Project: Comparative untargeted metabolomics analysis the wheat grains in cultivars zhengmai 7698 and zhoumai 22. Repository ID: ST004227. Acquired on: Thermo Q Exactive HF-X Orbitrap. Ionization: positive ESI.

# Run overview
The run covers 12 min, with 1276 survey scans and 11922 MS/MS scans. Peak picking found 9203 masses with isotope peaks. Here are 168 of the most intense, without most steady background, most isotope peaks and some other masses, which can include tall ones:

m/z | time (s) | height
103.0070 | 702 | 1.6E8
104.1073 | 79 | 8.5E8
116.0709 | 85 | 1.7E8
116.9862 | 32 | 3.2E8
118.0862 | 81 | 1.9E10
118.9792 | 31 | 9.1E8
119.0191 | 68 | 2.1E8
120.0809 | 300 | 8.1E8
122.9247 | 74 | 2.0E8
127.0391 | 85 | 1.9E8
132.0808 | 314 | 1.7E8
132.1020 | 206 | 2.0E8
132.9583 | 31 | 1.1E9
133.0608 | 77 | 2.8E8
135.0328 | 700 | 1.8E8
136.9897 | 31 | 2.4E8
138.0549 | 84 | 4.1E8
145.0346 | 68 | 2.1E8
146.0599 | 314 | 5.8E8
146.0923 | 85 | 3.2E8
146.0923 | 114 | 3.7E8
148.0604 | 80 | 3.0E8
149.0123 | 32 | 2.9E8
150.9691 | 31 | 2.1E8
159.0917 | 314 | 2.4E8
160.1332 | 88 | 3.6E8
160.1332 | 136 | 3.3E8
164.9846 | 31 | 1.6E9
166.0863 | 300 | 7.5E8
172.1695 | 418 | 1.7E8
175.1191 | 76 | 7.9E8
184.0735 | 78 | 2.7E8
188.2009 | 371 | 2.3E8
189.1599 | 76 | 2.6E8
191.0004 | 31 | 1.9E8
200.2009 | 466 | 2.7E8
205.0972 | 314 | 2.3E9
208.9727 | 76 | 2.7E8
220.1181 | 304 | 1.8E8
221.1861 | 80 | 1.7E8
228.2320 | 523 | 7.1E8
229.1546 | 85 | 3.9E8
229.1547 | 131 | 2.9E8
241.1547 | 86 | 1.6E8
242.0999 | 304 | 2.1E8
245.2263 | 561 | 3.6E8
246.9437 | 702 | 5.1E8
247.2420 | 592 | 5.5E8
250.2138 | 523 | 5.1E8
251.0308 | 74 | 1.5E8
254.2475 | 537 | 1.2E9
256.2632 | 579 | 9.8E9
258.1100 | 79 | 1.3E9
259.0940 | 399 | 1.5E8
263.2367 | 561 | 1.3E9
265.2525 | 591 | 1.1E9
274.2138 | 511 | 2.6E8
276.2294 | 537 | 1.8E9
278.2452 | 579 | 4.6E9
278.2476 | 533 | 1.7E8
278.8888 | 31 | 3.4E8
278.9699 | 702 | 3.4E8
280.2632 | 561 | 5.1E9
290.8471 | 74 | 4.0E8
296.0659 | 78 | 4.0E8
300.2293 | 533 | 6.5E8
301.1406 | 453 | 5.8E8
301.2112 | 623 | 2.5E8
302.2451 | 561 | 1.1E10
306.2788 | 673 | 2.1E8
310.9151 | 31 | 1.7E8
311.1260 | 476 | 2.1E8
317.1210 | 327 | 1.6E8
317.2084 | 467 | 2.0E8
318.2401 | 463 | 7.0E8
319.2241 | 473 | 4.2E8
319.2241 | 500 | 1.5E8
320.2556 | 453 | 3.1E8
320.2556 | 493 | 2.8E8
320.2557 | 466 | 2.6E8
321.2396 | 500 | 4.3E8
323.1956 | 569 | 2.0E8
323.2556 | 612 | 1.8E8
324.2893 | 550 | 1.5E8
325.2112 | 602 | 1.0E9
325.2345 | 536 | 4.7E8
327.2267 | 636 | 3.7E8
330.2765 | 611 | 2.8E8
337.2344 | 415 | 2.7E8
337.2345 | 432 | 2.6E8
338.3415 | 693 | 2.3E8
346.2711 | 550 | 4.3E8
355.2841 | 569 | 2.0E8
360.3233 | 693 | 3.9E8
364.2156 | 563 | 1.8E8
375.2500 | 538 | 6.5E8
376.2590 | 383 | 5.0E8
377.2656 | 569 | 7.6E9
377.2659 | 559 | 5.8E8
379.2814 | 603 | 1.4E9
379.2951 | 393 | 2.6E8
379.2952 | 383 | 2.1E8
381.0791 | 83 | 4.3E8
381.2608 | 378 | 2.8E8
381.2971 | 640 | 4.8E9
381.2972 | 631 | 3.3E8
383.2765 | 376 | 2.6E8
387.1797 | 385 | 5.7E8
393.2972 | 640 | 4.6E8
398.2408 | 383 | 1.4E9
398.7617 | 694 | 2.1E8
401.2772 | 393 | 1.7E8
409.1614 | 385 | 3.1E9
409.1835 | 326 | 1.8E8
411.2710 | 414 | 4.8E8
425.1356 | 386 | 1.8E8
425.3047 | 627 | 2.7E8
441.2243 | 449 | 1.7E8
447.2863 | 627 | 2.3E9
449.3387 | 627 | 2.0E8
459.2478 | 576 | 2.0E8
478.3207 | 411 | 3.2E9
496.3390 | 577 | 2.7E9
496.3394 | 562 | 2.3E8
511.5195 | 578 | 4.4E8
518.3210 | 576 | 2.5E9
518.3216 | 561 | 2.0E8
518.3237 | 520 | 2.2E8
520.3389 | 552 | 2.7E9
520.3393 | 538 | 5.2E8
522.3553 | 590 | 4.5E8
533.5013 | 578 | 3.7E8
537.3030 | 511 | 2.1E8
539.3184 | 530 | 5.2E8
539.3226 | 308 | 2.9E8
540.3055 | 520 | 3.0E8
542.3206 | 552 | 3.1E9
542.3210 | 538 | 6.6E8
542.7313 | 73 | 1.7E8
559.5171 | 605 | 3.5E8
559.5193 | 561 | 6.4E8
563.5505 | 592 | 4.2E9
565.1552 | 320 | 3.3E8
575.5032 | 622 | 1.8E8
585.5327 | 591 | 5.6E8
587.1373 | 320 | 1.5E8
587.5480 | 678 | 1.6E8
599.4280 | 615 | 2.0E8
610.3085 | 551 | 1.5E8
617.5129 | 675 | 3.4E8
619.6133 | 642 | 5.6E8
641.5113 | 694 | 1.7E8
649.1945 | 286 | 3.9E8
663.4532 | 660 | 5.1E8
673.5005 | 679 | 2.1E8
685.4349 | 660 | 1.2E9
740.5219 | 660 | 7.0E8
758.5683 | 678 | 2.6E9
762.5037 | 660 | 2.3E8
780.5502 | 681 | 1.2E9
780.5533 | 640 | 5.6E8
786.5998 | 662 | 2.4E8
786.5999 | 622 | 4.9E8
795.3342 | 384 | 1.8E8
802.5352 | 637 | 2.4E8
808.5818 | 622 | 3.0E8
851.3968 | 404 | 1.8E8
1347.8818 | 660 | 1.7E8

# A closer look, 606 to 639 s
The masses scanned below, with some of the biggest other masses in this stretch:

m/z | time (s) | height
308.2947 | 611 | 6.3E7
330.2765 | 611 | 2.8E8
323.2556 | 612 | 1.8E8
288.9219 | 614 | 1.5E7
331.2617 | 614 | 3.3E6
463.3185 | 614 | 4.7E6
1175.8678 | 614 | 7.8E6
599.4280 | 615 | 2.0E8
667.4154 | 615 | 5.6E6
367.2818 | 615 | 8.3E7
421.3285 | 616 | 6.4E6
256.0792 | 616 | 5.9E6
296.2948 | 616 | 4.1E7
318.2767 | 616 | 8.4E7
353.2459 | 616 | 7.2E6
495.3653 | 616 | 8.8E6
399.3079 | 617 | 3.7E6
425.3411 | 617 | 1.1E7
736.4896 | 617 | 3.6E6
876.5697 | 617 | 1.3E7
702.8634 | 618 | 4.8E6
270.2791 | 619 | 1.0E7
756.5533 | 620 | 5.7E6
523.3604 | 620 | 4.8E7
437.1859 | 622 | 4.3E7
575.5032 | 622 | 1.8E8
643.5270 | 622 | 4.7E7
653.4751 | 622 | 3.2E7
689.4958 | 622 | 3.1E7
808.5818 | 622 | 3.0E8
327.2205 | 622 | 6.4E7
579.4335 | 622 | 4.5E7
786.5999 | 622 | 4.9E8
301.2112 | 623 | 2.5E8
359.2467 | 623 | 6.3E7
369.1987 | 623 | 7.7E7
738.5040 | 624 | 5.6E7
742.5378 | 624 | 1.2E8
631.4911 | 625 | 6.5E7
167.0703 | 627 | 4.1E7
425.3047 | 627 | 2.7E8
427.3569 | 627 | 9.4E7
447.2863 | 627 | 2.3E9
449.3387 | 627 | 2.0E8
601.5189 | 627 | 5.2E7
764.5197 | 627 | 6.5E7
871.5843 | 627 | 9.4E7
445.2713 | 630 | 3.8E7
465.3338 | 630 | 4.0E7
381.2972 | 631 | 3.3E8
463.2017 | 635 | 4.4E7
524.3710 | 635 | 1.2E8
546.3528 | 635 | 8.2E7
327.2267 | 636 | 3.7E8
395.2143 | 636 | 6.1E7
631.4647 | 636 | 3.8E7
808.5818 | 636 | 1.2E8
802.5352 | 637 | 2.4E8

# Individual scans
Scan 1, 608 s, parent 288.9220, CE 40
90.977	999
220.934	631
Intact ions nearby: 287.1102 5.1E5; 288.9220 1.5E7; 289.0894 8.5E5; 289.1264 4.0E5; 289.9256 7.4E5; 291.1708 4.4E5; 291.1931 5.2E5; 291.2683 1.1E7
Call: Reads as inorganic or metal-containing ion.

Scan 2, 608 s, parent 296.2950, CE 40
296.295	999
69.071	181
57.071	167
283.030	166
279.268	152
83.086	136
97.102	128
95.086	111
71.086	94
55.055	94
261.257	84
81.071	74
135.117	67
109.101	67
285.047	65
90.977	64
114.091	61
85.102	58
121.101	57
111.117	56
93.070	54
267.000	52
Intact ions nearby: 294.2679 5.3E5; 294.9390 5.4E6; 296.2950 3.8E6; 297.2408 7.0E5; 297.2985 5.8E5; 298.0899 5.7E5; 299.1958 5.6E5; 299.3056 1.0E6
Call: The ion is C19H38NO+. Class: Fatty Acyls.
Annotated peaks:
55.055: C4H7+
57.071: C4H9+
69.071: C5H9+
71.086: C5H11+
81.071: C6H9+
83.086: C6H11+
85.102: C6H13+
93.070: C7H9+
95.086: C7H11+
97.102: C7H13+ (loss of C12H25NO)
109.101: C8H13+ (loss of C11H25NO)
111.117: C8H15+ (loss of C11H23NO)
114.091: C6H12NO+ (loss of C13H26)
121.101: C9H13+
135.117: C10H15+
279.268: C19H35O+ (loss of NH3)
296.295: precursor

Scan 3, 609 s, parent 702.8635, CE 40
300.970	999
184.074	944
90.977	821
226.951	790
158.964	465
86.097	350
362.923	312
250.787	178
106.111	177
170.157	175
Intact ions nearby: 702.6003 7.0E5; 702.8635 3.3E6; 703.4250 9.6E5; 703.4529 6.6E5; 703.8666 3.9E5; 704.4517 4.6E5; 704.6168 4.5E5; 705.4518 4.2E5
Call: Reads as salt cluster ion. This scan alone may not settle the call.

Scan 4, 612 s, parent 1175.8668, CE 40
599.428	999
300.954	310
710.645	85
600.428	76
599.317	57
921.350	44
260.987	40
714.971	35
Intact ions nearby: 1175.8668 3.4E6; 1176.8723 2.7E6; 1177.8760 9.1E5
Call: Tentative composition C70H120NaO12+. Another ion of the same compound would help confirm this. Some main peaks are unassigned, so the spectrum may be mixed.

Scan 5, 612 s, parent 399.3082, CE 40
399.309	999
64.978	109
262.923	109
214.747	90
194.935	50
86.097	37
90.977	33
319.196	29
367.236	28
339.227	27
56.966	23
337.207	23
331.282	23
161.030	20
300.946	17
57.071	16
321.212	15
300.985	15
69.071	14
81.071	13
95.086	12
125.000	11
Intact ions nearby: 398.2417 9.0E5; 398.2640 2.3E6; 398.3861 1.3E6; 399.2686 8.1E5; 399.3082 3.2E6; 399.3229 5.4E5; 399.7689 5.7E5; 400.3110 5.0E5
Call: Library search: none. No formula scored well. Small ions: 95.086 C7H11+, 86.097 C5H12N+, 81.071 C6H9+, 69.071 C5H9+, 57.071 C4H9+.

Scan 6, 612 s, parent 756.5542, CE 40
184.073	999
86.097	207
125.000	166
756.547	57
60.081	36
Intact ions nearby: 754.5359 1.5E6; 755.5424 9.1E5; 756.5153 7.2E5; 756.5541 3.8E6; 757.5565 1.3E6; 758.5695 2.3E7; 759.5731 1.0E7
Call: [M+H]+ of PC 34:3, C42H78NO8P (rule-based lipid annotation).
Annotated peaks:
86.097: C5H12N+
125.000: C2H6O4P+
184.073: C5H15NO4P+

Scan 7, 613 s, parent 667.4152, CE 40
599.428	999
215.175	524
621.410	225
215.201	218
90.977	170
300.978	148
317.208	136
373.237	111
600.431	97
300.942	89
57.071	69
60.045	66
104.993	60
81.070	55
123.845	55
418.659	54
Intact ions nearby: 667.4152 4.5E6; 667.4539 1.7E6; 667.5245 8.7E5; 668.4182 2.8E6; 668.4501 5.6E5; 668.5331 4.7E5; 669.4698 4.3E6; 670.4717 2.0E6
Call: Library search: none. No formula scored well. Neutral losses: CH2O2 to 621.410. Small ions: 81.070 C6H9+, 60.045 C2H6NO+.

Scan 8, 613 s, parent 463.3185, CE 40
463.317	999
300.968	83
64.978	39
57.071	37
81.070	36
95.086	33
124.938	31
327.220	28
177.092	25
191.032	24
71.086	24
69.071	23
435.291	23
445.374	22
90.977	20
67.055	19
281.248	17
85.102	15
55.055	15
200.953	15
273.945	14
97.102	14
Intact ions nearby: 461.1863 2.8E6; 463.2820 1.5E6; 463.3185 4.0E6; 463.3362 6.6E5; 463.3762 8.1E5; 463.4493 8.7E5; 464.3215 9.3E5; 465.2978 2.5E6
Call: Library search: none. No formula scored well. Small ions: 97.102 C7H13+, 95.086 C7H11+, 85.102 C6H13+, 81.070 C6H9+, 71.086 C5H11+, 69.071 C5H9+, 67.055 C5H7+, 57.071 C4H9+, 55.055 C4H7+.

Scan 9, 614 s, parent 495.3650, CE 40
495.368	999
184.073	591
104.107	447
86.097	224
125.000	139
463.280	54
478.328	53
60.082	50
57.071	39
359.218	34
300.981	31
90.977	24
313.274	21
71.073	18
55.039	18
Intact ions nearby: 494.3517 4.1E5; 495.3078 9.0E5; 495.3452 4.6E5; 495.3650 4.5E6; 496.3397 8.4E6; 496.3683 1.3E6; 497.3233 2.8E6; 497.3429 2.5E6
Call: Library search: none. No formula scored well. Small ions: 104.107 C5H14NO+, 86.097 C5H12N+, 60.082 C3H10N+, 57.071 C4H9+. Possible markers: 104.107 (choline).

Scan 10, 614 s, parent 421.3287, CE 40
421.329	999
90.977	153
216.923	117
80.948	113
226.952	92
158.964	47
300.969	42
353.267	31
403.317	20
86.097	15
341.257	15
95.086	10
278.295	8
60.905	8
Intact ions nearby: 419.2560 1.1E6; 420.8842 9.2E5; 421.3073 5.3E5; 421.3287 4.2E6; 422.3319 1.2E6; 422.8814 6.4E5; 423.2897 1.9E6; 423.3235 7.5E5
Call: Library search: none. No formula scored well. Neutral losses: C5H8 to 353.267. Small ions: 95.086 C7H11+, 86.097 C5H12N+.

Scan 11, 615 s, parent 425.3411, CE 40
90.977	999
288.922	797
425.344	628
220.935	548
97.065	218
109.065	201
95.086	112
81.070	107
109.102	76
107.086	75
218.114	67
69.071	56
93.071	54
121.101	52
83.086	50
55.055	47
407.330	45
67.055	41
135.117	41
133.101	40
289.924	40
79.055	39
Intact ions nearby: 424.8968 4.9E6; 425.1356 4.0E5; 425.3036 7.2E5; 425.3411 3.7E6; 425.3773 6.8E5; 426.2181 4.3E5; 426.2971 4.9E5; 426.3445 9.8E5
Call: Tentative composition C29H45O2+. This scan alone may not settle the call. Some main peaks are unassigned, so the spectrum may be mixed. The spectrum may be mixed.

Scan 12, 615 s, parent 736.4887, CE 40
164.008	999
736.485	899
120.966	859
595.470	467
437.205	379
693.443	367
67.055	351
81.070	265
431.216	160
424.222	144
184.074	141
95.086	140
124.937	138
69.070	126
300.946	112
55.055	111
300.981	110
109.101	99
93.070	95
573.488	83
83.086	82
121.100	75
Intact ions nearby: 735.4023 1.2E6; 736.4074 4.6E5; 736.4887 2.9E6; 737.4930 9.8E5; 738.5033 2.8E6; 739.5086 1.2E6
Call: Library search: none. No formula scored well. Neutral losses: C2H8NO4P to 595.470. Small ions: 109.101 C8H13+, 95.086 C7H11+, 93.070 C7H9+, 83.086 C6H11+, 81.070 C6H9+, 69.070 C5H9+, 67.055 C5H7+, 55.055 C4H7+.

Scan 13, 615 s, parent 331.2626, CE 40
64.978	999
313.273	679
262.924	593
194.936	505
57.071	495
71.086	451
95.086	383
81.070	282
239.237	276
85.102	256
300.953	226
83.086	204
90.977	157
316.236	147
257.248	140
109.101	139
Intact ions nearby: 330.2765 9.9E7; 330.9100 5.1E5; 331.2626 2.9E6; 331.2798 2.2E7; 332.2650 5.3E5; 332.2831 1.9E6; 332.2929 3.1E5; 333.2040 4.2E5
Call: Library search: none. No formula scored well. Small ions: 109.101 C8H13+, 95.086 C7H11+, 85.102 C6H13+, 83.086 C6H11+, 81.070 C6H9+, 71.086 C5H11+, 57.071 C4H9+. The spectrum may be mixed.

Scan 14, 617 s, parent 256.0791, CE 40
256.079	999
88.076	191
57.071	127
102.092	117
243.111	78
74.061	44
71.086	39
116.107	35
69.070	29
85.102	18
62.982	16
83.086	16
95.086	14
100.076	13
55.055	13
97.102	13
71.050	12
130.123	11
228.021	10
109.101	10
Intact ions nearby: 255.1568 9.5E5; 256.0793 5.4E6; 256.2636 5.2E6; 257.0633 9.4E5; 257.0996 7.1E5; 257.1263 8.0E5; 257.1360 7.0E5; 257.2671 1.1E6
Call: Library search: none. Candidate ion formulas, none certain: C15H14NOS+, score 0.61; C9H15NNaO6+, score 0.38. The first would be C15H13NOS as [M+H]+. If C15H14NOS+: fragment formulas: 74.061 C3H8NO+, 71.050 C4H7O+, 69.070 C5H9+, 55.055 C4H7+. The spectrum may be mixed.

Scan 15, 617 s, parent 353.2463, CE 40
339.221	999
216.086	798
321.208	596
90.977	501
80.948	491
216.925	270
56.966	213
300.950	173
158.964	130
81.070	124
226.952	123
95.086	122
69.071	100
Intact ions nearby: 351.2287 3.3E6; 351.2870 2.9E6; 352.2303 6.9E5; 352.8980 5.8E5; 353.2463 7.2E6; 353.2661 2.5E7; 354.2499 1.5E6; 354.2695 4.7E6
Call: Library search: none. No formula scored well. Small ions: 95.086 C7H11+, 81.070 C6H9+, 69.071 C5H9+. The spectrum may be mixed.

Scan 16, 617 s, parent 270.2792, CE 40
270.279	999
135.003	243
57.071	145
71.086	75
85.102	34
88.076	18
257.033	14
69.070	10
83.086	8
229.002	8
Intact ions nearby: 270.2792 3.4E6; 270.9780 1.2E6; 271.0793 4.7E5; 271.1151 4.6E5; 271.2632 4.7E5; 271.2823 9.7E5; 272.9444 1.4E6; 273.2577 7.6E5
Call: Tentative composition C17H36NO+.
Annotated peaks:
57.071: C4H9+
69.070: C5H9+
71.086: C5H11+ (loss of C12H25NO)
85.102: C6H13+ (loss of C11H23NO)
88.076: C4H10NO+ (loss of C13H26)
270.279: precursor

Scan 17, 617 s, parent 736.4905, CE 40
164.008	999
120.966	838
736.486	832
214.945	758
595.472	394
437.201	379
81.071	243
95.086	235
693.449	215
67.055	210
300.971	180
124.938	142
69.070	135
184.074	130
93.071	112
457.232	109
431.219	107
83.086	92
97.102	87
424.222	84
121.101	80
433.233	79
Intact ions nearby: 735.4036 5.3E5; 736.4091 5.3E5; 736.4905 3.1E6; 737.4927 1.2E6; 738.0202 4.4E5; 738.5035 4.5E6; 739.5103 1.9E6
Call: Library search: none. No formula scored well. Neutral losses: C2H8NO4P to 595.472. Small ions: 121.101 C9H13+, 97.102 C7H13+, 95.086 C7H11+, 93.071 C7H9+, 83.086 C6H11+, 81.071 C6H9+, 69.070 C5H9+, 67.055 C5H7+.

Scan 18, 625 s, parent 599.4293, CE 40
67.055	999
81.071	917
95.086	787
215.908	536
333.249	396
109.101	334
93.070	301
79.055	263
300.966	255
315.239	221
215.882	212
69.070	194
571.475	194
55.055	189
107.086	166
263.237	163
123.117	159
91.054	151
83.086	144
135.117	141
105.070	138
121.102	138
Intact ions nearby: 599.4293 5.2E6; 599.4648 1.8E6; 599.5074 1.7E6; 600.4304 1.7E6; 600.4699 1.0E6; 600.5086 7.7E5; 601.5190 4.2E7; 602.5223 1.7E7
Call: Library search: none. Candidate ion formulas, none certain: C37H59O6+, score 0.26. Small ions: 135.117 C10H15+, 123.117 C9H15+, 121.102 C9H13+, 109.101 C8H13+, 107.086 C8H11+, 105.070 C8H9+, 95.086 C7H11+, 93.070 C7H9+, 91.054 C7H7+, 83.086 C6H11+, 81.071 C6H9+, 79.055 C6H7+, 69.070 C5H9+, 67.055 C5H7+, 55.055 C4H7+. Possible markers: 91.054 (benzyl or tropylium).

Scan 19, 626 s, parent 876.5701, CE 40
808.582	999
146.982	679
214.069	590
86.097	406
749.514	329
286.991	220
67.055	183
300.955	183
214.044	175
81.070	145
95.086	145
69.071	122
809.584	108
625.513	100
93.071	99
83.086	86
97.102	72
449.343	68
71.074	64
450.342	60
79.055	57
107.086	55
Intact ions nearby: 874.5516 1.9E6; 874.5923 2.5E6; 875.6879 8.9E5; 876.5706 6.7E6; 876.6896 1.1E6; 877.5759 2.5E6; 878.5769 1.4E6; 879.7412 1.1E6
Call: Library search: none. No formula scored well. Small ions: 107.086 C8H11+, 97.102 C7H13+, 95.086 C7H11+, 93.071 C7H9+, 86.097 C5H12N+, 83.086 C6H11+, 81.070 C6H9+, 79.055 C6H7+, 69.071 C5H9+, 67.055 C5H7+. Possible markers: 86.097 (leucine or isoleucine immonium).

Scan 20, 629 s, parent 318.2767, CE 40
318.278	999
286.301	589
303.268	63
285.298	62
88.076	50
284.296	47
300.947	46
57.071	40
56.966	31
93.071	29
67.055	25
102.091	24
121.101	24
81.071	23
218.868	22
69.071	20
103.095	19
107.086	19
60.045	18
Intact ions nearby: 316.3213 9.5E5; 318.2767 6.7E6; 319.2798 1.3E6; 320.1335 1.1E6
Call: The ion is C19H37NNaO+. Another ion of the same compound would help confirm this.

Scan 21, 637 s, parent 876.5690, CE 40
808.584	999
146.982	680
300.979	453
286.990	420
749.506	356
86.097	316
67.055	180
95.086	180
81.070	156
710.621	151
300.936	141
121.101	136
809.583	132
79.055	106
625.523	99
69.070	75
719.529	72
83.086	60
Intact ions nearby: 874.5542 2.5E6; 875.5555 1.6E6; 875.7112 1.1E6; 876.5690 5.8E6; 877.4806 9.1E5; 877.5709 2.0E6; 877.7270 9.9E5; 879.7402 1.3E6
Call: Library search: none. No formula scored well. Small ions: 121.101 C9H13+, 95.086 C7H11+, 86.097 C5H12N+, 81.070 C6H9+, 79.055 C6H7+, 69.070 C5H9+, 67.055 C5H7+. Possible markers: 86.097 (leucine or isoleucine immonium).

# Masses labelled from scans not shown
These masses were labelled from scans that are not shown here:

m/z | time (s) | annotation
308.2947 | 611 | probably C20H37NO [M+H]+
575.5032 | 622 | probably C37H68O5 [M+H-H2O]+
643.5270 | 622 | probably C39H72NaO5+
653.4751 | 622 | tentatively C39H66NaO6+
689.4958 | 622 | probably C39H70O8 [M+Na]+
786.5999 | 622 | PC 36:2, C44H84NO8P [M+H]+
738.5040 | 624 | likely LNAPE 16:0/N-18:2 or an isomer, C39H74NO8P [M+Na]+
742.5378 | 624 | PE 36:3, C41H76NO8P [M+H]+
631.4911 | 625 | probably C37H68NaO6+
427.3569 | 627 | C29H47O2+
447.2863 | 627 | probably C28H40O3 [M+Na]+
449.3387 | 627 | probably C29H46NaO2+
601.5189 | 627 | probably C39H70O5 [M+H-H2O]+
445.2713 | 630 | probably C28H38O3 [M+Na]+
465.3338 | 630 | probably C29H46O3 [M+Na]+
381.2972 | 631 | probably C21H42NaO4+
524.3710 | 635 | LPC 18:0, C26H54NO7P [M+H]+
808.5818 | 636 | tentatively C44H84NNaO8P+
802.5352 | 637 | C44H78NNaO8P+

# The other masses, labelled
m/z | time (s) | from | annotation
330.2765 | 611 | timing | probably [M+Na]+ of the molecule that gives 308.2947 (C20H37NO)
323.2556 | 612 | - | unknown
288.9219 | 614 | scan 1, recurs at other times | probably an inorganic or metal-containing ion (perhaps background, or a peak's tail)
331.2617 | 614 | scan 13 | unknown
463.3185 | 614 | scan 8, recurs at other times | unknown (perhaps background, or a peak's tail)
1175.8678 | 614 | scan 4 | tentatively C70H120NaO12+ (the spectrum may be mixed)
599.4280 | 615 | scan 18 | unknown
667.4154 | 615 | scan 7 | unknown
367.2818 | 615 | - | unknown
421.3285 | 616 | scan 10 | unknown
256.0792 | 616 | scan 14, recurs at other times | unknown (perhaps background, or a peak's tail)
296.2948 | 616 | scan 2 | C19H38NO+
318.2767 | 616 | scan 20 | probably C19H37NNaO+
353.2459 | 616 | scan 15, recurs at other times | unknown (perhaps background, or a peak's tail)
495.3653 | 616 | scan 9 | unknown
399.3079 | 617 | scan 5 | unknown
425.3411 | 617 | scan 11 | tentatively C29H45O2+ (the spectrum may be mixed)
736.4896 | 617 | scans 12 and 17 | unknown
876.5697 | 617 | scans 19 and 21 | unknown
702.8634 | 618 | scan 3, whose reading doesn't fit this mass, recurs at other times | unknown (perhaps background, or a peak's tail)
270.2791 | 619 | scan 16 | tentatively C17H36NO+
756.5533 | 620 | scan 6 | PC 34:3, C42H78NO8P [M+H]+
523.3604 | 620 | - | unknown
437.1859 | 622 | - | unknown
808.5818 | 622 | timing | probably [M+Na]+ of the molecule that gives 786.5999 (PC 36:2)
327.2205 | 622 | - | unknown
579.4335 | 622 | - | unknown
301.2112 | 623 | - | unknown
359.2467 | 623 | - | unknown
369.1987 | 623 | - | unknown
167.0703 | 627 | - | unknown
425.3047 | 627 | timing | probably [M+H]+ of the molecule that gives 447.2863 (C28H40O3)
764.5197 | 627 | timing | probably [M+Na]+ of the molecule that gives 742.5378 (PE 36:3)
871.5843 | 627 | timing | probably [2M+Na]+ of the molecule that gives 447.2863 (C28H40O3)
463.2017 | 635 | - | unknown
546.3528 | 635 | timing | probably [M+Na]+ of the molecule that gives 524.3710 (LPC 18:0)
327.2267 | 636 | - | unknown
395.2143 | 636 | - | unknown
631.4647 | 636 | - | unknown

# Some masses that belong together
- At 611 s, 2 masses probably come from one molecule, C20H37NO: 308.2947 [M+H]+ and 330.2765 [M+Na]+.
- At 622 s, 2 masses probably come from one molecule, PC 36:2 (C44H84NO8P): 786.5999 [M+H]+ and 808.5818 [M+Na]+.
- At 624 s, 2 masses probably come from one molecule, PE 36:3 (C41H76NO8P): 742.5378 [M+H]+ and 764.5197 [M+Na]+.
- At 627 s, 3 masses probably come from one molecule, C28H40O3: 447.2863 [M+Na]+, 425.3047 [M+H]+ and 871.5843 [2M+Na]+.
- At 635 s, 2 masses probably come from one molecule, LPC 18:0 (C26H54NO7P): 524.3710 [M+H]+ and 546.3528 [M+Na]+.